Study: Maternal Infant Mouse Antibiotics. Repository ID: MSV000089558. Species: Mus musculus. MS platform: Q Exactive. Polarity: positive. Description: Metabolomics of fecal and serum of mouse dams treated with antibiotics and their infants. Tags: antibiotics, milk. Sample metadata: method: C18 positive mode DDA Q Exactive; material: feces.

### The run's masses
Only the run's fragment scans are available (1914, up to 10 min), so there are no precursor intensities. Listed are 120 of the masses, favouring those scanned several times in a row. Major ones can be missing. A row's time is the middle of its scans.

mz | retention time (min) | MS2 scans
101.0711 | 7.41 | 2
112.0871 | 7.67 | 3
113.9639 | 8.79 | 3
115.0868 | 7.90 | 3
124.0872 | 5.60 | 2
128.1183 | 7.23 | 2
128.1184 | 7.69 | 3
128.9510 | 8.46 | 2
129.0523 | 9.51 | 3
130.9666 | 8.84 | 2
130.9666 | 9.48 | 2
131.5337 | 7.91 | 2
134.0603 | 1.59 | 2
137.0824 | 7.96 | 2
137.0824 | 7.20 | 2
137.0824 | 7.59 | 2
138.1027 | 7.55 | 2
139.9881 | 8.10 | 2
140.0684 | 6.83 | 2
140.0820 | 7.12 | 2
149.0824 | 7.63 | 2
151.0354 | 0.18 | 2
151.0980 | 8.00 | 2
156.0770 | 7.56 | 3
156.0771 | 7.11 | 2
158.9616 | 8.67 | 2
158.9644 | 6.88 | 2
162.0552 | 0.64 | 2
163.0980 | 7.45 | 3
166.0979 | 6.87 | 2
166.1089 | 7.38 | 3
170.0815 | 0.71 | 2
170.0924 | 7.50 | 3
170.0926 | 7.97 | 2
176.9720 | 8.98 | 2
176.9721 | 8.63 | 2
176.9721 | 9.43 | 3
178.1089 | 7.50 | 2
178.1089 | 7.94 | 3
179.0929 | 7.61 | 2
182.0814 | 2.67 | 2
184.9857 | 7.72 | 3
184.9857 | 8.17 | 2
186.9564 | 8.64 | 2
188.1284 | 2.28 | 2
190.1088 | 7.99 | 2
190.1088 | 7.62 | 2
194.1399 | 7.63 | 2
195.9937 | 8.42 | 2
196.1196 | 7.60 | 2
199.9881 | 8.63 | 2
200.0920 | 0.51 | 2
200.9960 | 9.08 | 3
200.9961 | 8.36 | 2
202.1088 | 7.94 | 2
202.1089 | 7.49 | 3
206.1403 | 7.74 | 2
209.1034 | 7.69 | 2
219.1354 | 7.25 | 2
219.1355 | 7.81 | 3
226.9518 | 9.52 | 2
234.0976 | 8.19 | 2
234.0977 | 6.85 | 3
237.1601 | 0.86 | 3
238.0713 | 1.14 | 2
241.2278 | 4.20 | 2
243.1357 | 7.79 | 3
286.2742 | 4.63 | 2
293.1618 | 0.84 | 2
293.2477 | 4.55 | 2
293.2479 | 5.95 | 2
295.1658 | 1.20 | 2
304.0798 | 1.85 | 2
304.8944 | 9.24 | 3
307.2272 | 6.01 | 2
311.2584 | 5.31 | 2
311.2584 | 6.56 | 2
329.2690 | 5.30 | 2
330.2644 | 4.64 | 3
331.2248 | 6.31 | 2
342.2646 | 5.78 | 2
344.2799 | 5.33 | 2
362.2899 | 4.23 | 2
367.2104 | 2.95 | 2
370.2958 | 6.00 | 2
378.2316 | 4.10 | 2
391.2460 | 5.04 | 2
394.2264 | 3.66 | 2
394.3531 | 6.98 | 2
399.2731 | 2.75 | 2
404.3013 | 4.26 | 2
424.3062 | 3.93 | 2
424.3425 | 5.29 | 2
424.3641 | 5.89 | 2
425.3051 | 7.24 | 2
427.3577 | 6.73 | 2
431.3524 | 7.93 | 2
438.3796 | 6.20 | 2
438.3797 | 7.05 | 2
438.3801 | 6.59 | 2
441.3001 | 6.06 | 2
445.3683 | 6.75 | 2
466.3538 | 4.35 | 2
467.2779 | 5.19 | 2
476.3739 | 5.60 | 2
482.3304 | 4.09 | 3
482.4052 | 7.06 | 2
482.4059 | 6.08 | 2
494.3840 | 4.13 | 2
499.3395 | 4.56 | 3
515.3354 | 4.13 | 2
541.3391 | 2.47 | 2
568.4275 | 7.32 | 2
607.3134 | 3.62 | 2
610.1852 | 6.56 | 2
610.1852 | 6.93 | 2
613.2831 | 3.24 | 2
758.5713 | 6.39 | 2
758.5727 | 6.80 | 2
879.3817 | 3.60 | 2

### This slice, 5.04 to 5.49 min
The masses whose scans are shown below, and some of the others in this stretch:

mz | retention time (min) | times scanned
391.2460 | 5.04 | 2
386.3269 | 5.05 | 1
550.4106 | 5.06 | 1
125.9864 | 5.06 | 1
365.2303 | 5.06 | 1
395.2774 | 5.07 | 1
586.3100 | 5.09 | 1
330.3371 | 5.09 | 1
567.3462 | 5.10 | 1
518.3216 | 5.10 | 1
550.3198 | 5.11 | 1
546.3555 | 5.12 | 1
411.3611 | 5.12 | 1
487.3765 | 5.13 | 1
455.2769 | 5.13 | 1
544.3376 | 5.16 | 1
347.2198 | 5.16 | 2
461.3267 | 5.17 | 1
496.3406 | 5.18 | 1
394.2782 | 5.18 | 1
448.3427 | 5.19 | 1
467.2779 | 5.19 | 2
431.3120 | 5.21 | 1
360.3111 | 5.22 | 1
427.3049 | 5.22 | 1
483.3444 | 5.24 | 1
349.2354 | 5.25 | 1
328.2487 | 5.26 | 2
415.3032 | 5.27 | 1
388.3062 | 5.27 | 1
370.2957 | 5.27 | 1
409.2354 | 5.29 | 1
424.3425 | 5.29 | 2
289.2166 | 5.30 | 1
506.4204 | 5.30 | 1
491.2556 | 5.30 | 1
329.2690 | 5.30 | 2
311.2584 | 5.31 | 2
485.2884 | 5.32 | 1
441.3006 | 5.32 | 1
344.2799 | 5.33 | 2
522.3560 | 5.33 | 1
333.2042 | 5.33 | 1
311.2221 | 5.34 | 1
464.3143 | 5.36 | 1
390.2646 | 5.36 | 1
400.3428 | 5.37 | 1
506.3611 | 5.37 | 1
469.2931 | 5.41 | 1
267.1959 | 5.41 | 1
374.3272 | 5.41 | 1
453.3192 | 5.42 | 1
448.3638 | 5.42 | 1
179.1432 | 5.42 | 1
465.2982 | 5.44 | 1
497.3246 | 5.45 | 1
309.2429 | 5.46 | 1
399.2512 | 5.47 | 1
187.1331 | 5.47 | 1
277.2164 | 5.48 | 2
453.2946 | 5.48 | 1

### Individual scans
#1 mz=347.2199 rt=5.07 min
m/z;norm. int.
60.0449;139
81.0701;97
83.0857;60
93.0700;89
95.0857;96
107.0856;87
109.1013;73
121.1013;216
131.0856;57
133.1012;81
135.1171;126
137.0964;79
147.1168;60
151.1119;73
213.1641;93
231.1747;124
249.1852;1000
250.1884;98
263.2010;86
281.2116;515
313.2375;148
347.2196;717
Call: C19H32NaO4+; most likely C19H32O4 as [M+Na]+. No structure assigned. This scan alone may not settle the call.
Fragment ions:
81.0701 = C6H9+
83.0857 = C6H11+
93.0700 = C7H9+
95.0857 = C7H11+
107.0856 = C8H11+
109.1013 = C8H13+
121.1013 = C9H13+
131.0856 = C10H11+
133.1012 = C10H13+
135.1171 = C10H15+
137.0964 = C9H13O+
147.1168 = C11H15+
151.1119 = C10H15O+
213.1641 = C16H21+
231.1747 = C16H23O+
249.1852 = C16H25O2+ (loss of C3H7NaO2)
263.2010 = C17H27O2+ (loss of C2H5NaO2)
281.2116 = C17H29O3+ (loss of C2H3NaO)
347.2196 = precursor

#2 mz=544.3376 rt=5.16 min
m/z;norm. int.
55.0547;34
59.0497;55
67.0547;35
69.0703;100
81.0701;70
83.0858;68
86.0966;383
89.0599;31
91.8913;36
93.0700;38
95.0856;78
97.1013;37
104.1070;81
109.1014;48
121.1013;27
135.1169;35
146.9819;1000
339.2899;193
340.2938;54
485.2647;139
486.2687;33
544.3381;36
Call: Probably LPC 18:1, C26H52NO7P, as [M+Na]+.
Fragment ions:
59.0497 = C3H7O+
69.0703 = C5H9+
81.0701 = C6H9+
83.0858 = C6H11+
86.0966 = C5H12N+
95.0856 = C7H11+
104.1070 = C5H14NO+
109.1014 = C8H13+
146.9819 = C2H5NaO4P+
339.2899 = C21H39O3+
485.2647 = C23H43NaO7P+ (loss of C3H9N)
544.3381 = precursor

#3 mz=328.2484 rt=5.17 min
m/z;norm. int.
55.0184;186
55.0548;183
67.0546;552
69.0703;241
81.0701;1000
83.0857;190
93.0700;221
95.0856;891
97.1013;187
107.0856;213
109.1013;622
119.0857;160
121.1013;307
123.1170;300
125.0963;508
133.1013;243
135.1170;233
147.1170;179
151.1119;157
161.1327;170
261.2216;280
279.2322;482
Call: Composition C18H34NO4+; not identified further.
Fragment ions:
55.0184 = C3H3O+
55.0548 = C4H7+
67.0546 = C5H7+
69.0703 = C5H9+
81.0701 = C6H9+
83.0857 = C6H11+
93.0700 = C7H9+
95.0856 = C7H11+
97.1013 = C7H13+
107.0856 = C8H11+
109.1013 = C8H13+
119.0857 = C9H11+
121.1013 = C9H13+
123.1170 = C9H15+
125.0963 = C8H13O+
133.1013 = C10H13+
135.1170 = C10H15+
147.1170 = C11H15+
151.1119 = C10H15O+
161.1327 = C12H17+

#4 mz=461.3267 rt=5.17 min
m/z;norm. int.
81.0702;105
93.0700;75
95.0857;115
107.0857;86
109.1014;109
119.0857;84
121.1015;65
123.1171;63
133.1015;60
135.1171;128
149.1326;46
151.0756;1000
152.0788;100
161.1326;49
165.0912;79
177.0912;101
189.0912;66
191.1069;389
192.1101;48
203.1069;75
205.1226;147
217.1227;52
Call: Composition C28H45O5+; not identified further.
Fragment ions:
81.0702 = C6H9+
93.0700 = C7H9+
95.0857 = C7H11+
107.0857 = C8H11+
109.1014 = C8H13+
119.0857 = C9H11+
121.1015 = C9H13+
123.1171 = C9H15+
133.1015 = C10H13+
135.1171 = C10H15+
149.1326 = C11H17+
151.0756 = C9H11O2+
161.1326 = C12H17+
165.0912 = C10H13O2+
177.0912 = C11H13O2+
189.0912 = C12H13O2+
191.1069 = C12H15O2+
203.1069 = C13H15O2+
205.1226 = C13H17O2+
217.1227 = C14H17O2+

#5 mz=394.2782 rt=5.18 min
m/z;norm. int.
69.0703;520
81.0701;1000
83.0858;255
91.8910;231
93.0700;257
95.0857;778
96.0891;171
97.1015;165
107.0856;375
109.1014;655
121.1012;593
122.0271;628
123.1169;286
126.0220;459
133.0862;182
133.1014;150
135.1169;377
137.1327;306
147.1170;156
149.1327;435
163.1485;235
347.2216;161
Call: Tentatively S-geranylgeranyl-cysteine, CC(C)=CCCC(C)=CCCC(C)=CCCC(C)=CCSCC(N)C(=O)O (C23H39NO2S, [M+H]+).
Candidates for C23H39NO2S [M+H]+, with the chance of each:
S-geranylgeranyl-cysteine, CC(C)=CCCC(C)=CCCC(C)=CCCC(C)=CCSCC(N)C(=O)O 0.56
CC(C)=CCCC(C)=CCC(C=C(C)CCC=C(C)C)SCC(N)C(=O)O 0.06
CC(C)=CCCC(C)=CCCC(C)=CCCC(C)=CCNC(CS)C(=O)O 0.05
CC(C)=CCCC(C)=CCCC(C)=CCCC(C)=CCOC(=O)C(N)CS 0.03
not listed 0.30
Fragment ions:
69.0703 = C5H9+
81.0701 = C6H9+
83.0858 = C6H11+
93.0700 = C7H9+
95.0857 = C7H11+
97.1015 = C7H13+
107.0856 = C8H11+
109.1014 = C8H13+
121.1012 = C9H13+
122.0271 = C3H8NO2S+
123.1169 = C9H15+
133.1014 = C10H13+
135.1169 = C10H15+
137.1327 = C10H17+
147.1170 = C11H15+
149.1327 = C11H17+
163.1485 = C12H19+

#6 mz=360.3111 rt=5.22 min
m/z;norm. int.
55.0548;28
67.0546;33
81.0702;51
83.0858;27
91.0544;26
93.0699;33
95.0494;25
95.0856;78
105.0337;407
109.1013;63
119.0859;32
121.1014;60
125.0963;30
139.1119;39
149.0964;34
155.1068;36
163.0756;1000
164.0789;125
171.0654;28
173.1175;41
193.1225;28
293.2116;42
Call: Composition C20H42NO4+; not identified further. This ion alone may not settle the call.

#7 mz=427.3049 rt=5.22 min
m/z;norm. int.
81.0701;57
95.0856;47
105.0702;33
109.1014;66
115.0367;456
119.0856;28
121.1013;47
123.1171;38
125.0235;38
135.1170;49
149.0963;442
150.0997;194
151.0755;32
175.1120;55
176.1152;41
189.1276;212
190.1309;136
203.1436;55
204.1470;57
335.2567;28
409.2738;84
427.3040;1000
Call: C22H44NaO6+; most likely C22H44O6 as [M+Na]+. No structure assigned. This scan alone may not settle the call.
Fragment ions:
81.0701 = C6H9+
95.0856 = C7H11+
105.0702 = C8H9+
109.1014 = C8H13+
115.0367 = C3H8NaO3+
119.0856 = C9H11+
121.1013 = C9H13+
123.1171 = C9H15+
125.0235 = C6H5O3+
135.1170 = C10H15+
149.0963 = C10H13O+
151.0755 = C9H11O2+
175.1120 = C12H15O+
189.1276 = C13H17O+
203.1436 = C14H19O+
335.2567 = C19H36NaO3+ (loss of C3H8O3)
427.3040 = precursor

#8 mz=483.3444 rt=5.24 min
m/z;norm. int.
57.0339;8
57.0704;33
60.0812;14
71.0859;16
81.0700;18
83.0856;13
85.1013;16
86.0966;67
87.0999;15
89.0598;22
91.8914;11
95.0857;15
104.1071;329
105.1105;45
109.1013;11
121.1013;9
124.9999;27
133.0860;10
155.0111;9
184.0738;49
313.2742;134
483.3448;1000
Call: Low-mass fragments fit 104.1071 C5H14NO+, 89.0598 C4H9O2+, 86.0966 C5H12N+, 81.0700 C6H9+, 57.0704 C4H9+. Possible markers: 104.1071 (choline). Ranked ion formulas (unconfirmed): C26H47N2O6+, score 0.16.

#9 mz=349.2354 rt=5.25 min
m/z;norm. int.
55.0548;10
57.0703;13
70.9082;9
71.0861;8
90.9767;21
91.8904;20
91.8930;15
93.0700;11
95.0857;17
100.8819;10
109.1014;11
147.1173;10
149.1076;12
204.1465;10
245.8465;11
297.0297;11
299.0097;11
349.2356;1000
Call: Ion formula probably C19H34NaO4+. This scan alone may not settle the call.

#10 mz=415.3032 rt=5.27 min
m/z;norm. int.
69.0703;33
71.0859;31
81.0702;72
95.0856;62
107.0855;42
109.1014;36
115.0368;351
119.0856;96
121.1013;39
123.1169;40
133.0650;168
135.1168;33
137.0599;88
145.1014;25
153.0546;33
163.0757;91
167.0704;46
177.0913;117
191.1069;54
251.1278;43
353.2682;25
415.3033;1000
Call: C21H44NaO6+; most likely C21H44O6 as [M+Na]+. No structure assigned. This scan alone may not settle the call.
Fragment ions:
69.0703 = C5H9+
71.0859 = C5H11+
81.0702 = C6H9+
95.0856 = C7H11+
107.0855 = C8H11+
109.1014 = C8H13+
115.0368 = C3H8NaO3+
119.0856 = C9H11+
121.1013 = C9H13+
123.1169 = C9H15+
133.0650 = C9H9O+
135.1168 = C10H15+
137.0599 = C8H9O2+
145.1014 = C11H13+
415.3033 = precursor

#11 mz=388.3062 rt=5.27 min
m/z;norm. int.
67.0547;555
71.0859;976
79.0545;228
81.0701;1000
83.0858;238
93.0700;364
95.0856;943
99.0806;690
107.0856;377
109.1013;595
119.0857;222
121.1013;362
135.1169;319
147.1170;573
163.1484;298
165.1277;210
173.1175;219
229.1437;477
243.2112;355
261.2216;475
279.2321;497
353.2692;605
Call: C21H42NO5+; most likely C21H38O5 as [M+NH4]+. No structure assigned.
Fragment ions:
67.0547 = C5H7+
71.0859 = C5H11+
79.0545 = C6H7+
81.0701 = C6H9+
83.0858 = C6H11+
93.0700 = C7H9+
95.0856 = C7H11+
99.0806 = C6H11O+
107.0856 = C8H11+
109.1013 = C8H13+
119.0857 = C9H11+
121.1013 = C9H13+
135.1169 = C10H15+
147.1170 = C11H15+
163.1484 = C12H19+
165.1277 = C11H17O+
173.1175 = C9H17O3+
229.1437 = C12H21O4+
243.2112 = C18H27+
261.2216 = C18H29O+
279.2321 = C18H31O2+
353.2692 = C21H37O4+ (loss of H2O + NH3)

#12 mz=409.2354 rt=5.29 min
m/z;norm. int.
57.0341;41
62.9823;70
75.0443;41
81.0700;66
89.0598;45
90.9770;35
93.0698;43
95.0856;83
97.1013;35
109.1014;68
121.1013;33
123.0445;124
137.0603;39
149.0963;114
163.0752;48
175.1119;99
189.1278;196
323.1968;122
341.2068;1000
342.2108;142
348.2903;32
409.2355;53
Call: Comes out with scan 11, and together they fit one molecule, C21H38O5, as [M+NH4]+ there and [M+K]+ here. Without that clue: Low-mass fragments fit 149.0963 C10H13O+, 123.0445 C7H7O2+, 109.1014 C8H13+, 95.0856 C7H11+, 81.0700 C6H9+.

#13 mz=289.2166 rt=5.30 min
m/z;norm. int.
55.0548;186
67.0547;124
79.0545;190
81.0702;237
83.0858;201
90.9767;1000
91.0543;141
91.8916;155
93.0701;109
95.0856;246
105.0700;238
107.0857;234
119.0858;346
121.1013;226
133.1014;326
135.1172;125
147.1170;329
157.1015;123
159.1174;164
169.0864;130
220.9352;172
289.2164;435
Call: Composition C19H29O2+; not identified further.
Fragment ions:
55.0548 = C4H7+
67.0547 = C5H7+
79.0545 = C6H7+
81.0702 = C6H9+
83.0858 = C6H11+
91.0543 = C7H7+
93.0701 = C7H9+
95.0856 = C7H11+
105.0700 = C8H9+
107.0857 = C8H11+
119.0858 = C9H11+
121.1013 = C9H13+
133.1014 = C10H13+
135.1172 = C10H15+
147.1170 = C11H15+
157.1015 = C12H13+
159.1174 = C12H15+
289.2164 = precursor

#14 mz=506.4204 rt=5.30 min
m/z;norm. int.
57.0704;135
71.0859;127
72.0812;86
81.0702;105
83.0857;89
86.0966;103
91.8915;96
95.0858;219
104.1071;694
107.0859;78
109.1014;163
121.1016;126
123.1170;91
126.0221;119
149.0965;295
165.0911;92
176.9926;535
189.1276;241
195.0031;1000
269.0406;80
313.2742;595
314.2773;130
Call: Ion formula probably C31H56NO4+. This spectrum alone may not be enough to confirm it.
Fragment ions:
57.0704 = C4H9+
71.0859 = C5H11+
81.0702 = C6H9+
83.0857 = C6H11+
95.0858 = C7H11+
107.0859 = C8H11+
109.1014 = C8H13+
121.1016 = C9H13+
123.1170 = C9H15+
149.0965 = C10H13O+
165.0911 = C10H13O2+
189.1276 = C13H17O+
313.2742 = C19H37O3+

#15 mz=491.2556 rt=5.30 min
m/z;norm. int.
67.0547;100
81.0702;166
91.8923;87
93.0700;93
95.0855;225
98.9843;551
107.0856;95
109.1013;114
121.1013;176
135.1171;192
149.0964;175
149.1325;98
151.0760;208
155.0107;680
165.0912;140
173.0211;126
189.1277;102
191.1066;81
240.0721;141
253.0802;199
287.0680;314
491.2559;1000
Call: C24H40N2NaO5S+; most likely C24H40N2O5S as [M+Na]+. No structure assigned. This ion alone may not settle the call.
Fragment ions:
67.0547 = C5H7+
81.0702 = C6H9+
93.0700 = C7H9+
95.0855 = C7H11+
107.0856 = C8H11+
109.1013 = C8H13+
121.1013 = C9H13+
135.1171 = C10H15+
149.0964 = C10H13O+
149.1325 = C11H17+
151.0760 = C9H11O2+
165.0912 = C10H13O2+
173.0211 = C8H6NaO3+
189.1277 = C13H17O+
191.1066 = C12H15O2+
287.0680 = C9H16N2NaO5S+
491.2559 = precursor

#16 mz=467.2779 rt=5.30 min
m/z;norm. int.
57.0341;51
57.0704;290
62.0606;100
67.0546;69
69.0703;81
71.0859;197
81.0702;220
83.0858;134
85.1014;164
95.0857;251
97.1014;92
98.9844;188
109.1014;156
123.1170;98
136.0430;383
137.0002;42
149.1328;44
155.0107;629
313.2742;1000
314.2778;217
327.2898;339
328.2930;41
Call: Ion formula probably C22H44O8P+.
Fragment ions:
57.0341 = C3H5O+
57.0704 = C4H9+
67.0546 = C5H7+
69.0703 = C5H9+
71.0859 = C5H11+
81.0702 = C6H9+
83.0858 = C6H11+
85.1014 = C6H13+
95.0857 = C7H11+
97.1014 = C7H13+
98.9844 = H4O4P+
109.1014 = C8H13+
123.1170 = C9H15+
137.0002 = C3H6O4P+
149.1328 = C11H17+
155.0107 = C3H8O5P+
313.2742 = C19H37O3+
327.2898 = C20H39O3+

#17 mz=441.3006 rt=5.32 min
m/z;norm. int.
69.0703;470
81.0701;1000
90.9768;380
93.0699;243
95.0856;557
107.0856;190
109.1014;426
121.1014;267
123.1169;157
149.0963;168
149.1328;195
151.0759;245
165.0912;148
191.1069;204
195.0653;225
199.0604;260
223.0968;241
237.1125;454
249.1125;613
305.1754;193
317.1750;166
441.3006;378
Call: C28H41O4+; most likely C28H40O4 as [M+H]+. No structure assigned.
Candidates for C28H40O4 [M+H]+, with the chance of each:
CC(C)=CCCC(C)=CCC1(CC=C(C)C)C(=O)C(CC=C(C)C)=C(O)C(C(=O)O)=C1C 0.05
CC(=O)C1=C(O)C2(CC=C(C)C)CC(CC=C(C)C)C(C)(C)C(CC=C(C)C)(C1=O)C2=O 0.04
CC(C)=CCC(=O)C1=C(O)C2(C)CC(CC=C(C)C)C(C)(C)C(CC=C(C)C)(C1=O)C2=O 0.04
CC(=O)c1c(O)cc(OCC=C(C)CCC=C(C)C)c(CC=C(C)CCC=C(C)C)c1O 0.03
not listed 0.84
Fragment ions:
69.0703 = C5H9+
81.0701 = C6H9+
93.0699 = C7H9+
95.0856 = C7H11+
107.0856 = C8H11+
109.1014 = C8H13+
121.1014 = C9H13+
123.1169 = C9H15+
149.0963 = C10H13O+
149.1328 = C11H17+
151.0759 = C9H11O2+
165.0912 = C10H13O2+
191.1069 = C12H15O2+
195.0653 = C10H11O4+
223.0968 = C12H15O4+
237.1125 = C13H17O4+
249.1125 = C14H17O4+
305.1754 = C18H25O4+
317.1750 = C19H25O4+
441.3006 = precursor

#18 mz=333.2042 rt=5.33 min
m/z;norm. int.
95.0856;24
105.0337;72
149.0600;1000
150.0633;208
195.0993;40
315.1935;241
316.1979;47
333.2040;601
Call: C18H30NaO4+; most likely C18H30O4 as [M+Na]+. No structure assigned. This scan alone may not settle the call.
Fragment ions:
105.0337 = C7H5O+
149.0600 = C9H9O2+
315.1935 = C18H28NaO3+ (loss of H2O)
333.2040 = precursor

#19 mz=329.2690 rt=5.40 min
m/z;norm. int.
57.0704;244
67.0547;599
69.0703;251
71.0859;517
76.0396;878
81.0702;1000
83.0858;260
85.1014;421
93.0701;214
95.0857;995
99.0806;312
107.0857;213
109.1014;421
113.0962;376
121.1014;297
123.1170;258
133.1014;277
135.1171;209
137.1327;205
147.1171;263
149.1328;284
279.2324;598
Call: A weak lead: FA 18:1;O2 methyl ester, C19H36O4, [M+H]+.
Fragment ions:
57.0704 = C4H9+
67.0547 = C5H7+
69.0703 = C5H9+
71.0859 = C5H11+
81.0702 = C6H9+
83.0858 = C6H11+
85.1014 = C6H13+
93.0701 = C7H9+
95.0857 = C7H11+
99.0806 = C6H11O+
107.0857 = C8H11+
109.1014 = C8H13+
113.0962 = C7H13O+
121.1014 = C9H13+
123.1170 = C9H15+
133.1014 = C10H13+
135.1171 = C10H15+
137.1327 = C10H17+
147.1171 = C11H15+
149.1328 = C11H17+
279.2324 = C18H31O2+

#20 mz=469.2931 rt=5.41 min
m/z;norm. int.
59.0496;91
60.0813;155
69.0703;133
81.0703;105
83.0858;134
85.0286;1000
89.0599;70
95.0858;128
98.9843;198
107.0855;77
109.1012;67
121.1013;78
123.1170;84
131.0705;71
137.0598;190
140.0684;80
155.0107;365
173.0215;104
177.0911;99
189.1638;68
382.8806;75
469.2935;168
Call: Probably LPG O-16:1, C22H45O8P, as [M+H]+. This scan alone may not settle the call.
Fragment ions:
59.0496 = C3H7O+
69.0703 = C5H9+
81.0703 = C6H9+
83.0858 = C6H11+
85.0286 = C4H5O2+
89.0599 = C4H9O2+
95.0858 = C7H11+
98.9843 = H4O4P+
107.0855 = C8H11+
109.1012 = C8H13+
121.1013 = C9H13+
123.1170 = C9H15+
131.0705 = C6H11O3+
137.0598 = C8H9O2+
155.0107 = C3H8O5P+
173.0215 = C3H10O6P+
177.0911 = C11H13O2+
189.1638 = C14H21+
469.2935 = precursor

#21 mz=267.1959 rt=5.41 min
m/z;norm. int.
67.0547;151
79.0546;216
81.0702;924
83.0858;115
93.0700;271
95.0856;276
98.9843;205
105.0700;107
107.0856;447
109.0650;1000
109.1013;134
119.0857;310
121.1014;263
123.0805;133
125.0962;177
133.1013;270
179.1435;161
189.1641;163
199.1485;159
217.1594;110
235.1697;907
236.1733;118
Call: A weak lead: FA 15:3;O methyl ester, C16H26O3, [M+H]+.
Fragment ions:
67.0547 = C5H7+
79.0546 = C6H7+
81.0702 = C6H9+
83.0858 = C6H11+
93.0700 = C7H9+
95.0856 = C7H11+
105.0700 = C8H9+
107.0856 = C8H11+
109.0650 = C7H9O+
109.1013 = C8H13+
119.0857 = C9H11+
121.1014 = C9H13+
123.0805 = C8H11O+
125.0962 = C8H13O+
133.1013 = C10H13+
179.1435 = C12H19O+ (loss of C4H8O2)
189.1641 = C14H21+ (loss of C2H6O3)
199.1485 = C15H19+
217.1594 = C15H21O+
235.1697 = C15H23O2+ (loss of CH4O)

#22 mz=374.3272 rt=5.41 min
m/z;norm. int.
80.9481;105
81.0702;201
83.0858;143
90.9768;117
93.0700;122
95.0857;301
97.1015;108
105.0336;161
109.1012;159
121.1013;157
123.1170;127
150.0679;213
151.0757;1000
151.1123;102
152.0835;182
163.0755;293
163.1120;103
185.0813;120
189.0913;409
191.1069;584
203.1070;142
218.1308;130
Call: Ion formula probably C21H44NO4+. This ion alone may not settle the call.
Fragment ions:
81.0702 = C6H9+
83.0858 = C6H11+
93.0700 = C7H9+
95.0857 = C7H11+
97.1015 = C7H13+
105.0336 = C7H5O+
109.1012 = C8H13+
121.1013 = C9H13+
123.1170 = C9H15+
151.0757 = C9H11O2+
151.1123 = C10H15O+
152.0835 = C9H12O2+•
163.1120 = C11H15O+

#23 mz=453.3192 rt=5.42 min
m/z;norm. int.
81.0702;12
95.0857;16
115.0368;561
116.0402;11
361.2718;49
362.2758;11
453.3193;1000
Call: C24H46NaO6+; most likely C24H46O6 as [M+Na]+. No structure assigned.
Fragment ions:
115.0368 = C3H8NaO3+
361.2718 = C21H38NaO3+ (loss of C3H8O3)
453.3193 = precursor

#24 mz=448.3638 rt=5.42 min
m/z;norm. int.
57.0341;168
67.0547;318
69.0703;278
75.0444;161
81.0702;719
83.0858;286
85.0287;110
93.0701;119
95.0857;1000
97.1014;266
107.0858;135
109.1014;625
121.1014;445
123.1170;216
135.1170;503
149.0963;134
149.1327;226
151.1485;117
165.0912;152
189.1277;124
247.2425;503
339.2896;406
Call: Elutes with scan 23, and the two masses fit one molecule, C24H46O6, as [M+Na]+ there and [M+NH4]+ here. Tentatively Diglyceryl monooleate, CCCCCCCCC=CCCCCCCCC(=O)OCC(O)COCC(O)CO or a related isomer (C24H46O6, [M+NH4]+). Class: Glycerolipids.
Candidates for C24H46O6 [M+NH4]+, with the chance of each:
Diglyceryl monooleate, CCCCCCCCC=CCCCCCCCC(=O)OCC(O)COCC(O)CO 0.28
[2-(2,3-dihydroxypropoxy)-3-hydroxypropyl] octadec-9-enoate, CCCCCCCCC=CCCCCCCCC(=O)OCC(CO)OCC(O)CO 0.09
CCCCCCCCC=CCCCCCCCC(=O)OC(CO)COCC(O)CO 0.06
not listed 0.57
Fragment ions:
57.0341 = C3H5O+
67.0547 = C5H7+
69.0703 = C5H9+
75.0444 = C3H7O2+
81.0702 = C6H9+
83.0858 = C6H11+
85.0287 = C4H5O2+
93.0701 = C7H9+
95.0857 = C7H11+
97.1014 = C7H13+
107.0858 = C8H11+
109.1014 = C8H13+
121.1014 = C9H13+
123.1170 = C9H15+
135.1170 = C10H15+
149.0963 = C10H13O+
149.1327 = C11H17+
151.1485 = C11H19+
165.0912 = C10H13O2+
189.1277 = C13H17O+
339.2896 = C21H39O3+

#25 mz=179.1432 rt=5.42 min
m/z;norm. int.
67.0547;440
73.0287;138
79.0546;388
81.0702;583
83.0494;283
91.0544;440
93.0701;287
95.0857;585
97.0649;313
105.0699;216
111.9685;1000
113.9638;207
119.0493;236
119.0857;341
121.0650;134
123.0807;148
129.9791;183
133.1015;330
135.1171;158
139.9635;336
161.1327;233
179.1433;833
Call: Composition C12H19O+; not identified further.
Fragment ions:
67.0547 = C5H7+
79.0546 = C6H7+
81.0702 = C6H9+ (loss of C6H10O)
83.0494 = C5H7O+ (loss of C7H12)
91.0544 = C7H7+ (loss of C5H12O)
93.0701 = C7H9+ (loss of C5H10O)
95.0857 = C7H11+ (loss of C5H8O)
97.0649 = C6H9O+ (loss of C6H10)
105.0699 = C8H9+ (loss of C4H10O)
119.0857 = C9H11+ (loss of C3H8O)
121.0650 = C8H9O+ (loss of C4H10)
123.0807 = C8H11O+ (loss of C4H8)
133.1015 = C10H13+ (loss of C2H6O)
135.1171 = C10H15+ (loss of C2H4O)
161.1327 = C12H17+ (loss of H2O)
179.1433 = precursor

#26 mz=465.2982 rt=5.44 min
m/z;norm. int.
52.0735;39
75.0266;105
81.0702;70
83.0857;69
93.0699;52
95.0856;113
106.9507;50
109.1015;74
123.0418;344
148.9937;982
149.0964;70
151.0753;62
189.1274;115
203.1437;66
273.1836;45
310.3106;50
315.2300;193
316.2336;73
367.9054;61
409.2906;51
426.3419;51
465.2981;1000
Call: Composition C28H42NaO4+; not identified further. This scan alone may not settle the call.

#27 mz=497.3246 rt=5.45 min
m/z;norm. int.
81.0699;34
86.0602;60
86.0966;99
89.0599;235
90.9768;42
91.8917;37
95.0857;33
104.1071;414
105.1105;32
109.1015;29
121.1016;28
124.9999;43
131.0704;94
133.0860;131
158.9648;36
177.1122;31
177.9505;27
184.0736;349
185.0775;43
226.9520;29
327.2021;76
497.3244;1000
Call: Low-mass fragments fit 133.0860 C6H13O3+, 131.0704 C6H11O3+, 121.1016 C9H13+, 109.1015 C8H13+, 104.1071 C5H14NO+, 95.0857 C7H11+, 89.0599 C4H9O2+, 86.0966 C5H12N+, 86.0602 C4H8NO+, 81.0699 C6H9+. Possible markers: 133.0860 (polyethylene glycol unit), 104.1071 (choline), 89.0599 (polyethylene glycol unit).

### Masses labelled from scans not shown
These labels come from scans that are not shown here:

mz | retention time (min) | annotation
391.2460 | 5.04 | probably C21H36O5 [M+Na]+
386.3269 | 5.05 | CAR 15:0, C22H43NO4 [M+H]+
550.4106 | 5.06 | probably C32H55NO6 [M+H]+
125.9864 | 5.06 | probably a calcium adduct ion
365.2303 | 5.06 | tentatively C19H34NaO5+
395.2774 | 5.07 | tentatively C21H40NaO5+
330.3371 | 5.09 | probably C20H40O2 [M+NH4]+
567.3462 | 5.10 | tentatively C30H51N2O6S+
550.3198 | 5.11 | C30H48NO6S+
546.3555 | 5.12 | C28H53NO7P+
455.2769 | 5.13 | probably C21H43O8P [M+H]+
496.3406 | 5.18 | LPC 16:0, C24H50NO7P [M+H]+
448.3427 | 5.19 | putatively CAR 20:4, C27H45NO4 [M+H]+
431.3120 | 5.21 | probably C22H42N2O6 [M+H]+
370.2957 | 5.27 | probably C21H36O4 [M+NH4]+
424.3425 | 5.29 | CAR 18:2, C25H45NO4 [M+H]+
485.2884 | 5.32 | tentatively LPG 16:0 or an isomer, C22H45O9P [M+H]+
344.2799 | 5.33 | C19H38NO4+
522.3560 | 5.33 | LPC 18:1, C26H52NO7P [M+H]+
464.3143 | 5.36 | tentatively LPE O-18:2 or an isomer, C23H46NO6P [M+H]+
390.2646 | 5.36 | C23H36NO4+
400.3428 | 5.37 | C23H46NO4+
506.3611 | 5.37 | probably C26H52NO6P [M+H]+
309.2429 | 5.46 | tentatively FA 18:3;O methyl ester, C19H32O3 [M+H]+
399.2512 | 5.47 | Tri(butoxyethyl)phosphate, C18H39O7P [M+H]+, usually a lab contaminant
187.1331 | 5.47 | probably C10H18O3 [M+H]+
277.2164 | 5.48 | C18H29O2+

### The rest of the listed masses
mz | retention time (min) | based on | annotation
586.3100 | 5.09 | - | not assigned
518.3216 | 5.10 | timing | probably [M+Na]+ of the molecule that gives 496.3406 (LPC 16:0)
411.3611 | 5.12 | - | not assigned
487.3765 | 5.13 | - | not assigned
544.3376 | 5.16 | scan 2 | likely LPC 18:1, C26H52NO7P [M+Na]+
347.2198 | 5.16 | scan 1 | probably C19H32O4 [M+Na]+
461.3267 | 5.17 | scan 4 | C28H45O5+
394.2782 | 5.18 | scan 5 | tentatively S-geranylgeranyl-cysteine, C23H39NO2S [M+H]+
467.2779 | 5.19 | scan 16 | tentatively C22H44O8P+
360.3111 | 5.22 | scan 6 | probably C20H42NO4+
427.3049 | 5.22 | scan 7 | probably C22H44O6 [M+Na]+
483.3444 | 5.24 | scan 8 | not assigned
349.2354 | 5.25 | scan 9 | tentatively C19H34NaO4+
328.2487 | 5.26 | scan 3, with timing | probably [M+NH4]+ of the molecule that gives 333.2042 (C18H30O4)
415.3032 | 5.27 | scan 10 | probably C21H44O6 [M+Na]+
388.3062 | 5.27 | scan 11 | probably C21H38O5 [M+NH4]+
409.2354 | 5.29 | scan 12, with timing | probably [M+K]+ of the molecule that gives 388.3062 (C21H38O5)
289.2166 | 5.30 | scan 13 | C19H29O2+
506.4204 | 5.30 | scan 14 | tentatively C31H56NO4+
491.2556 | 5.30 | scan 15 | probably C24H40N2O5S [M+Na]+
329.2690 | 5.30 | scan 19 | tentatively FA 18:1;O2 methyl ester, C19H36O4 [M+H]+
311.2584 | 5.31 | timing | probably [M+H-H2O]+ of the molecule that gives 329.2690 (tentatively FA 18:1;O2 methyl ester)
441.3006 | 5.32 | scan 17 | probably C28H40O4 [M+H]+
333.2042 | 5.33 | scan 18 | probably C18H30O4 [M+Na]+
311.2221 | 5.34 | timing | probably [M+H]+ of the molecule that gives 333.2042 (C18H30O4)
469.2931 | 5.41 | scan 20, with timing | likely LPG O-16:1, C22H45O8P [M+H]+, though it may just be [M+K]+ of the molecule that gives 448.3638 (tentatively Diglyceryl monooleate or an isomer)
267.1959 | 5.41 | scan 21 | tentatively FA 15:3;O methyl ester, C16H26O3 [M+H]+
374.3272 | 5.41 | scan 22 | tentatively C21H44NO4+
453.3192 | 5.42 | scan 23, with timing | probably [M+Na]+ of the molecule that gives 448.3638 (tentatively Diglyceryl monooleate or an isomer)
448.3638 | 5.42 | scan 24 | tentatively Diglyceryl monooleate or an isomer, C24H46O6 [M+NH4]+
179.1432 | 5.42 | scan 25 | C12H19O+
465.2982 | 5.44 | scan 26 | probably C28H42NaO4+
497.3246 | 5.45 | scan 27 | not assigned
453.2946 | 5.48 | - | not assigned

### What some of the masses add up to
- At 5.18 min, 2 masses probably come from one molecule, LPC 16:0 (C24H50NO7P): 496.3406 [M+H]+ and 518.3216 [M+Na]+.
- At 5.27 min, 2 masses probably come from one molecule, C21H38O5: 388.3062 [M+NH4]+ and 409.2354 [M+K]+.
- At 5.30 min, 2 masses probably come from one molecule, tentatively FA 18:1;O2 methyl ester (C19H36O4): 329.2690 [M+H]+ and 311.2584 [M+H-H2O]+.
- At 5.33 min, 3 masses probably come from one molecule, C18H30O4: 333.2042 [M+Na]+, 311.2221 [M+H]+ and 328.2487 [M+NH4]+.
- At 5.42 min, 2 masses probably come from one molecule, tentatively Diglyceryl monooleate or an isomer (C24H46O6): 448.3638 [M+NH4]+ and 453.3192 [M+Na]+.